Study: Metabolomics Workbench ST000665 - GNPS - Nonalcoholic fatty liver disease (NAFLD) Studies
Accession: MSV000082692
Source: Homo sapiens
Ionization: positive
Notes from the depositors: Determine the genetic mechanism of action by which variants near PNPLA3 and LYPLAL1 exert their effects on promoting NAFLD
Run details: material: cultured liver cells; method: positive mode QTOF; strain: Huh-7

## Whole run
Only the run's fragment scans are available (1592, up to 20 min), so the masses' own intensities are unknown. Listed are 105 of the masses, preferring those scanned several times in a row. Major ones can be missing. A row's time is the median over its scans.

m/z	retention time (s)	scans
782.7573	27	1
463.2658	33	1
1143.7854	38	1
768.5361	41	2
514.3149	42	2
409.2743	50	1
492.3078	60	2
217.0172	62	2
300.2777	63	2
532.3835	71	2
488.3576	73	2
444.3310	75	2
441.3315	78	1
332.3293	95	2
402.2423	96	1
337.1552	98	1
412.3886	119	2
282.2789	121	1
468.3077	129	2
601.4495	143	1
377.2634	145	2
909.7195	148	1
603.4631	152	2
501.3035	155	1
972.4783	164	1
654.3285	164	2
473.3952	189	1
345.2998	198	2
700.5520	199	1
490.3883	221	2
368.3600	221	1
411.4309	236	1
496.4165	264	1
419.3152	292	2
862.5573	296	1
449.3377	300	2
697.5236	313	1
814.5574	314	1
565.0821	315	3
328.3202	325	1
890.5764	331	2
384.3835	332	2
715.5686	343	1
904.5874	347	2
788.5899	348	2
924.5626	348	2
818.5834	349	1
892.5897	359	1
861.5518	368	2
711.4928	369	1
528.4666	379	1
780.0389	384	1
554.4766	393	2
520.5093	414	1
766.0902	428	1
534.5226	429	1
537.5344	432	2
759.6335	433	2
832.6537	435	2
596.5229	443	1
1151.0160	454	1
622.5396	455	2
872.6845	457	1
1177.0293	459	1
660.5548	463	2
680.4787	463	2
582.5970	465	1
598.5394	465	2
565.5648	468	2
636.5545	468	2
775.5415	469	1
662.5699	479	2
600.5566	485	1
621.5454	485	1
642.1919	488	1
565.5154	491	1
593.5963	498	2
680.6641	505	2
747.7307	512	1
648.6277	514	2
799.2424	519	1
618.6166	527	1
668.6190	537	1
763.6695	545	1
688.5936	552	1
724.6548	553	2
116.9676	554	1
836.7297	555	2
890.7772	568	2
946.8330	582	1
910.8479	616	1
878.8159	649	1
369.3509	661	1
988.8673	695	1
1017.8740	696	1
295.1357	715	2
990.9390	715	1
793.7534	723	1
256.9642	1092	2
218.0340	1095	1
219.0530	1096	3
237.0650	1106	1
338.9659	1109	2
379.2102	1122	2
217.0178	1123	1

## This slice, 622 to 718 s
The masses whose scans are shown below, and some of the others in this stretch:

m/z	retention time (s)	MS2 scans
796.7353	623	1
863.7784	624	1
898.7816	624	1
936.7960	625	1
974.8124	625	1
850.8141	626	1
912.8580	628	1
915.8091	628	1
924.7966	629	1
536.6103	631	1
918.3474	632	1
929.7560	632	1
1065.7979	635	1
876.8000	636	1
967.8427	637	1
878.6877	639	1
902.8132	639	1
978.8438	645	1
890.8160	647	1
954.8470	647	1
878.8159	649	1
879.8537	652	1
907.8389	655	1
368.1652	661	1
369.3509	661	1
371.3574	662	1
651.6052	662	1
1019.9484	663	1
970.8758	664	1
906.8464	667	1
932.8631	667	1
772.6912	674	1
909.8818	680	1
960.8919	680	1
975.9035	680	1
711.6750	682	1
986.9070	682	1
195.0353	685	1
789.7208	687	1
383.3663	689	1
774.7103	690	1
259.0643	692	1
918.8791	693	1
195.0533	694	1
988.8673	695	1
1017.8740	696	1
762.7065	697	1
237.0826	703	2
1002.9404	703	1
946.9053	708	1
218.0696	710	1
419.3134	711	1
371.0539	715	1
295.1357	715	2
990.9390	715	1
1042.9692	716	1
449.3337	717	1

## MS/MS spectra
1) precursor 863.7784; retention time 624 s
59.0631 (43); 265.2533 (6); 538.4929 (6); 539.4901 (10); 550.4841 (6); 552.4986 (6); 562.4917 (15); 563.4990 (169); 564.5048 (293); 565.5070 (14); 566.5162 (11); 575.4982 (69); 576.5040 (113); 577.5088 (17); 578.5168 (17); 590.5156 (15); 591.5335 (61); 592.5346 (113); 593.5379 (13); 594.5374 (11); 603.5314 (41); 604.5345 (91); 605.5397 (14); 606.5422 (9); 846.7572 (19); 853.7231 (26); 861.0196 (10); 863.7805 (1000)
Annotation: Tentative composition C53H103N2O6+. Another ion of the same compound would help confirm this.

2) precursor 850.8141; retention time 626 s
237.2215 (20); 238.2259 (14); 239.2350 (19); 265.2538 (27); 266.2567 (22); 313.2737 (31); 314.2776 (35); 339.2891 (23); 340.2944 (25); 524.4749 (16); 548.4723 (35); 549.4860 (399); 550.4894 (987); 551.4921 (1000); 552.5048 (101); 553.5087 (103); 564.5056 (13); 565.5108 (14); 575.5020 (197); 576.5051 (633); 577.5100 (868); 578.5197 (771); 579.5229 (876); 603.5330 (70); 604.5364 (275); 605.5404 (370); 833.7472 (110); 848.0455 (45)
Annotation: Tentative composition C54H108NO5+. Much of the strong signal is not assigned to this ion.

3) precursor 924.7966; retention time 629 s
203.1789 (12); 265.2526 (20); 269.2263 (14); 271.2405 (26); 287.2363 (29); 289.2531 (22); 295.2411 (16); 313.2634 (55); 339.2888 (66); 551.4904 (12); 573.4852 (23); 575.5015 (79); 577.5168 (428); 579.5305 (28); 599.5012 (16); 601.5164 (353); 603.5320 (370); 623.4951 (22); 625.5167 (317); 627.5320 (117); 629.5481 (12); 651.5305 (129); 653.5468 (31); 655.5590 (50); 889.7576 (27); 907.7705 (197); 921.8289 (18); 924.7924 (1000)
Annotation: [M+NH4]+ of TG 56:6, C59H102O6 (rule-based lipid annotation).
Peak assignments: 265.2526 C18H33O+; 271.2405 C20H31+; 287.2363 C20H31O+; 289.2531 C20H33O+; 339.2888 C21H39O3+; 573.4852 C37H65O4+; 575.5015 C37H67O4+; 577.5168 C37H69O4+; 601.5164 C39H69O4+; 603.5320 C39H71O4+; 625.5167 C41H69O4+; 627.5320 C41H71O4+; 653.5468 C43H73O4+; 907.7705 C59H103O6+; 924.7924 C59H106NO6+ (precursor)

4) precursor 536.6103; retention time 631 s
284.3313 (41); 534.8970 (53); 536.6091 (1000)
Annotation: Ion C37H78N+, likely [M]+ of C37H78N; structure open.

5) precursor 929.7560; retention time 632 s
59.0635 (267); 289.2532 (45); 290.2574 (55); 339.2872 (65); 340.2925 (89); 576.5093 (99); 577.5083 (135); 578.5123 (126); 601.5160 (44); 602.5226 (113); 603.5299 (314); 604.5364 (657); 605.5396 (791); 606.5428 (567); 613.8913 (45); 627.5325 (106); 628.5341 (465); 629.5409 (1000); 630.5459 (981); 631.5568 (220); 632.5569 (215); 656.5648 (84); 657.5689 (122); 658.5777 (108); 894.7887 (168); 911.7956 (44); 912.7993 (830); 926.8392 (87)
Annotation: Appears at about the same time as scan 3, and the two masses fit one molecule, C59H102O6, as [M+NH4]+ there and [M+Na]+ here. So this ion is probably C59H102NaO6+.

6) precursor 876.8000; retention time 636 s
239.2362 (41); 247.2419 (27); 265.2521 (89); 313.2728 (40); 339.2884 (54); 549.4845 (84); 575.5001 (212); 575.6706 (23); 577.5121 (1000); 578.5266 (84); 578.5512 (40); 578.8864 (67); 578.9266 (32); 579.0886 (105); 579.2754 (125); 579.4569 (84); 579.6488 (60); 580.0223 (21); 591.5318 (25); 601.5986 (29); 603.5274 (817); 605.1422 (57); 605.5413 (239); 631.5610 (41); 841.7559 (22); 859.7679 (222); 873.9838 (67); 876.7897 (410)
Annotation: Tentative composition C55H106NO6+. This spectrum alone may not be enough to confirm it.

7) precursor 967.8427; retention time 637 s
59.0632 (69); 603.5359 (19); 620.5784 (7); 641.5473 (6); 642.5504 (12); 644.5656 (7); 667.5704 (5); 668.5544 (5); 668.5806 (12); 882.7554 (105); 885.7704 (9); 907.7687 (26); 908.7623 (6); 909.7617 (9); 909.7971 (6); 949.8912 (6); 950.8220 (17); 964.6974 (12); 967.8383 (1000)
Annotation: Tentative composition C61H111N2O6+. Another ion of the same compound would help confirm this.
Peak assignments: 603.5359 C39H71O4+; 620.5784 C43H74NO+; 642.5504 C41H72NO4+; 644.5656 C41H74NO4+; 667.5704 C44H75O4+; 668.5806 C40H78NO6+; 882.7554 C56H100NO6+; 907.7687 C58H101NO6+•; 909.7617 C57H101N2O6+; 950.8220 C61H108NO6+; 967.8383 C61H111N2O6+ (precursor)

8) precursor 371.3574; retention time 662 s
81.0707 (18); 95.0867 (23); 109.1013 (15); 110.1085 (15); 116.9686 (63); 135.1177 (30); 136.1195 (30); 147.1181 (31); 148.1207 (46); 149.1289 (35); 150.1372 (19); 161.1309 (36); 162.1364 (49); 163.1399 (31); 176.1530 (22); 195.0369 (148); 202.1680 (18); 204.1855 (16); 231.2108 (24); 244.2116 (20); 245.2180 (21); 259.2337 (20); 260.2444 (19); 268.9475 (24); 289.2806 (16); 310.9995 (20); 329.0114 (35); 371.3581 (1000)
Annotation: Tentative composition C27H45+. What was isolated is the M+2 isotope of that ion.

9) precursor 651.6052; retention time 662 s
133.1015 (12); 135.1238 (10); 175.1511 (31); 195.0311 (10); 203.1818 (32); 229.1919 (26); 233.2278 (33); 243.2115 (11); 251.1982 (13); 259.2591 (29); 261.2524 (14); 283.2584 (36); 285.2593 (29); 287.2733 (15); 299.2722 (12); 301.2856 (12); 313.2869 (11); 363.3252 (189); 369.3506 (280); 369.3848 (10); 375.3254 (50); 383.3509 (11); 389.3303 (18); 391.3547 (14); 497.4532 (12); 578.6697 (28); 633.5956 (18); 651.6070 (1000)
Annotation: A weak lead: CE 18:1, C45H78O2, [M+H]+.
Peak assignments: 133.1015 C10H13+; 233.2278 C17H29+; 285.2593 C21H33+; 287.2733 C21H35+; 299.2722 C22H35+; 363.3252 C24H43O2+; 369.3506 C27H45+; 375.3254 C25H43O2+; 391.3547 C26H47O2+; 633.5956 C45H77O+; 651.6070 C45H79O2+ (precursor)

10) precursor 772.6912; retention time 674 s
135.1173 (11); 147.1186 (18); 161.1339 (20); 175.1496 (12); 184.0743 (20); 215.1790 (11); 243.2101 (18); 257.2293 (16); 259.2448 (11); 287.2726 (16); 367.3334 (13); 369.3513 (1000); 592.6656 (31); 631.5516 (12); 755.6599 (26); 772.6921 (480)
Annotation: Likely the lipid CE 26:5 (C53H86O2, [M+NH4]+).
Peak assignments: 369.3513 C27H45+; 772.6921 C53H90NO2+ (precursor)

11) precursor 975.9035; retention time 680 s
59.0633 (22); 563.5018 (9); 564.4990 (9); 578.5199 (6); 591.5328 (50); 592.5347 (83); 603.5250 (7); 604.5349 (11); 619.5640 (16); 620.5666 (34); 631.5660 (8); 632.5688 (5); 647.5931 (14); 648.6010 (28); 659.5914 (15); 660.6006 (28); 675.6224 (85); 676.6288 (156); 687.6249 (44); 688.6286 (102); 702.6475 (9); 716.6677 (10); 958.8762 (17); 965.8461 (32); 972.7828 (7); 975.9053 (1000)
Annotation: Tentative composition C62H120NO6+. What was isolated is the M+1 isotope of that ion.

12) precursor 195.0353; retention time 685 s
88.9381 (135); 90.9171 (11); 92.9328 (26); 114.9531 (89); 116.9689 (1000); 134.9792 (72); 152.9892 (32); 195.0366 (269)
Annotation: Likely inorganic or metal-containing ion.

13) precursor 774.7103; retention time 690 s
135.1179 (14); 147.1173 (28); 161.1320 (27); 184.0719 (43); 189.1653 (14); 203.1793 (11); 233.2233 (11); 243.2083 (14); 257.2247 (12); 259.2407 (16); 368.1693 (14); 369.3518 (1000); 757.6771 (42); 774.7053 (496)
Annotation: A weak lead: CE 26:4, C53H88O2, [M+NH4]+.
Peak assignments: 369.3518 C27H45+; 774.7053 C53H92NO2+ (precursor)

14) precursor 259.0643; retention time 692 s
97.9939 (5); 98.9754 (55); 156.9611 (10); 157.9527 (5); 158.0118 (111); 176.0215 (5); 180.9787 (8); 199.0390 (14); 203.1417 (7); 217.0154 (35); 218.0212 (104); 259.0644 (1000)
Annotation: Likely iron adduct ion: FeC13H17NO+.

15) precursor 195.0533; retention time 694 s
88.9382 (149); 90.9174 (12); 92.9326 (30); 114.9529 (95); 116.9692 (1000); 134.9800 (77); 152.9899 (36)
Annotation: Likely inorganic or metal-containing ion.

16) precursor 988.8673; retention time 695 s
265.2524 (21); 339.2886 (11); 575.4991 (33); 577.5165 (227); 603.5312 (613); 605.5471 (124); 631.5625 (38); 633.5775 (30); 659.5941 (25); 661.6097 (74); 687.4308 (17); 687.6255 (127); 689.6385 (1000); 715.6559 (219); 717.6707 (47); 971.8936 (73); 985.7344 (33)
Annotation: Tentative composition C65H114NO5+.
Peak assignments: 577.5165 C37H69O4+; 603.5312 C39H71O4+; 605.5471 C39H73O4+; 661.6097 C43H81O4+; 687.6255 C45H83O4+; 715.6559 C47H87O4+

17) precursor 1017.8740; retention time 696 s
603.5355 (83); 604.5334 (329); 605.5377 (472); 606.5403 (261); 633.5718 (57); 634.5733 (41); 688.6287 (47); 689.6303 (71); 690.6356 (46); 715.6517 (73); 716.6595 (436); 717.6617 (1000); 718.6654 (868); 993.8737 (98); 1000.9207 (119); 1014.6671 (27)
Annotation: Tentative composition C65H118NaO6+. Another ion of the same compound would help confirm this.

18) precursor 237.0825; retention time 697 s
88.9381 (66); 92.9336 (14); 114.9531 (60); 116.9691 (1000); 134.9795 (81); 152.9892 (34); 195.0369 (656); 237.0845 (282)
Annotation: Likely inorganic or metal-containing ion.

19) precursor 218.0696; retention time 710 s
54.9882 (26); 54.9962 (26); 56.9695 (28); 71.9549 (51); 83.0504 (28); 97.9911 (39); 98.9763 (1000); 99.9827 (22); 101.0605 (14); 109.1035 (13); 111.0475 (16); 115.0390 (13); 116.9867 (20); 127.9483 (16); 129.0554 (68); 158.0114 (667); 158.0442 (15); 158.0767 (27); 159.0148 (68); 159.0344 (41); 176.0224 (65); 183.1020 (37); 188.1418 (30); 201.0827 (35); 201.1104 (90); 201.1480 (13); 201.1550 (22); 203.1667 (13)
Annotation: Likely calcium adduct ion: CaC7H16NO4+.

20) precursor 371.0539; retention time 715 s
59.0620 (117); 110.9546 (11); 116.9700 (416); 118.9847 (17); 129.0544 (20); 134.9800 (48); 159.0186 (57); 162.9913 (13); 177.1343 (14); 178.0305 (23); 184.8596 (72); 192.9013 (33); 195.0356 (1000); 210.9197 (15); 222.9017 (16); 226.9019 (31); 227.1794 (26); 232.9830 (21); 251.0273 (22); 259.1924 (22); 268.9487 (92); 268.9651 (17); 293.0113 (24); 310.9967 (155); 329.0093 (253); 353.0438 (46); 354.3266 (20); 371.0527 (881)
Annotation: Likely metal adduct ion.

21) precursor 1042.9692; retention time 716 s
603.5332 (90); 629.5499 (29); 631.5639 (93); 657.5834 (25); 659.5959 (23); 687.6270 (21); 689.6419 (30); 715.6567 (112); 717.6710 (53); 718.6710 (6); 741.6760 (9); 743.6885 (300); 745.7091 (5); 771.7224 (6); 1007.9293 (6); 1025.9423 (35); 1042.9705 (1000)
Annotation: Tentative composition C67H128NO6+.
Peak assignments: 603.5332 C39H71O4+; 629.5499 C41H73O4+; 631.5639 C41H75O4+; 657.5834 C43H77O4+; 659.5959 C43H79O4+; 687.6270 C45H83O4+; 689.6419 C45H85O4+; 715.6567 C47H87O4+; 743.6885 C49H91O4+; 1025.9423 C67H125O6+; 1042.9705 C67H128NO6+ (precursor)

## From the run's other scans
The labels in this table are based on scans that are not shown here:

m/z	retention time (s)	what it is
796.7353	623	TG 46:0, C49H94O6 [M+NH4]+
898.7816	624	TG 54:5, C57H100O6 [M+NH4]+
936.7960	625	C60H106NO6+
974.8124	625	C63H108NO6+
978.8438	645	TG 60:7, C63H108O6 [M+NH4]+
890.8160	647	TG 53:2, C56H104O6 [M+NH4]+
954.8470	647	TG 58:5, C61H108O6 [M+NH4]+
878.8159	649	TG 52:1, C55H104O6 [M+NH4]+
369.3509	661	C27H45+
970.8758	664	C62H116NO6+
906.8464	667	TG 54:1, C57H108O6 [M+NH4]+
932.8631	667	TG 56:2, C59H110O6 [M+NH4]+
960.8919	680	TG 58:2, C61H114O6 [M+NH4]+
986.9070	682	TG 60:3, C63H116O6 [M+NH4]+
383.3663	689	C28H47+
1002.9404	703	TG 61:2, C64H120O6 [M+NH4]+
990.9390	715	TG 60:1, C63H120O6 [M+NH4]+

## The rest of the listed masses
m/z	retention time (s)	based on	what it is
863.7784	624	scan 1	tentatively C53H103N2O6+
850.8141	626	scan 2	tentatively C54H108NO5+ (the spectrum may be mixed)
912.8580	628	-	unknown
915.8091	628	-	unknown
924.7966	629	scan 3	TG 56:6, C59H102O6 [M+NH4]+
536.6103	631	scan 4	probably C37H78N [M]+
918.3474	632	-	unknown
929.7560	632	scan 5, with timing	probably [M+Na]+ of the molecule that gives 924.7966 (TG 56:6)
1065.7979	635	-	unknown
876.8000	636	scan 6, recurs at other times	tentatively C55H106NO6+ (perhaps background, or a peak's tail)
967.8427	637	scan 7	tentatively C61H111N2O6+
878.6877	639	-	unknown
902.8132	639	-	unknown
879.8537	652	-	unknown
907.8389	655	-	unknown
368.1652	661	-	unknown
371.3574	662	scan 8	perhaps an isotope peak of C27H45+
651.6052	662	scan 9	tentatively CE 18:1, C45H78O2 [M+H]+
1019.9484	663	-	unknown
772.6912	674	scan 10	likely CE 26:5, C53H86O2 [M+NH4]+
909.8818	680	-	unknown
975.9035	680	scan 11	perhaps an isotope peak of C62H120NO6+
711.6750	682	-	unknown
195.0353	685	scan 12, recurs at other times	probably an inorganic or metal-containing ion (perhaps background, or a peak's tail)
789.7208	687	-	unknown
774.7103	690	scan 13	tentatively CE 26:4, C53H88O2 [M+NH4]+
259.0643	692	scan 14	probably an iron adduct ion
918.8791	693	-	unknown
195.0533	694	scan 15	probably an inorganic or metal-containing ion
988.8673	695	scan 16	tentatively C65H114NO5+
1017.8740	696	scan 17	tentatively C65H118NaO6+
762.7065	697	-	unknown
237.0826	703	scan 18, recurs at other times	probably an inorganic or metal-containing ion (perhaps background, or a peak's tail)
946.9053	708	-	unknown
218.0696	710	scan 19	probably a calcium adduct ion
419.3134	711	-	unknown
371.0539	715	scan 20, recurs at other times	probably a metal adduct ion (perhaps background, or a peak's tail)
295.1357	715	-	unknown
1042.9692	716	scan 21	tentatively C67H128NO6+
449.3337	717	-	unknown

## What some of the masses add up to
- At 629 s, 2 masses probably come from one molecule, TG 56:6 (C59H102O6): 924.7966 [M+NH4]+ and 929.7560 [M+Na]+.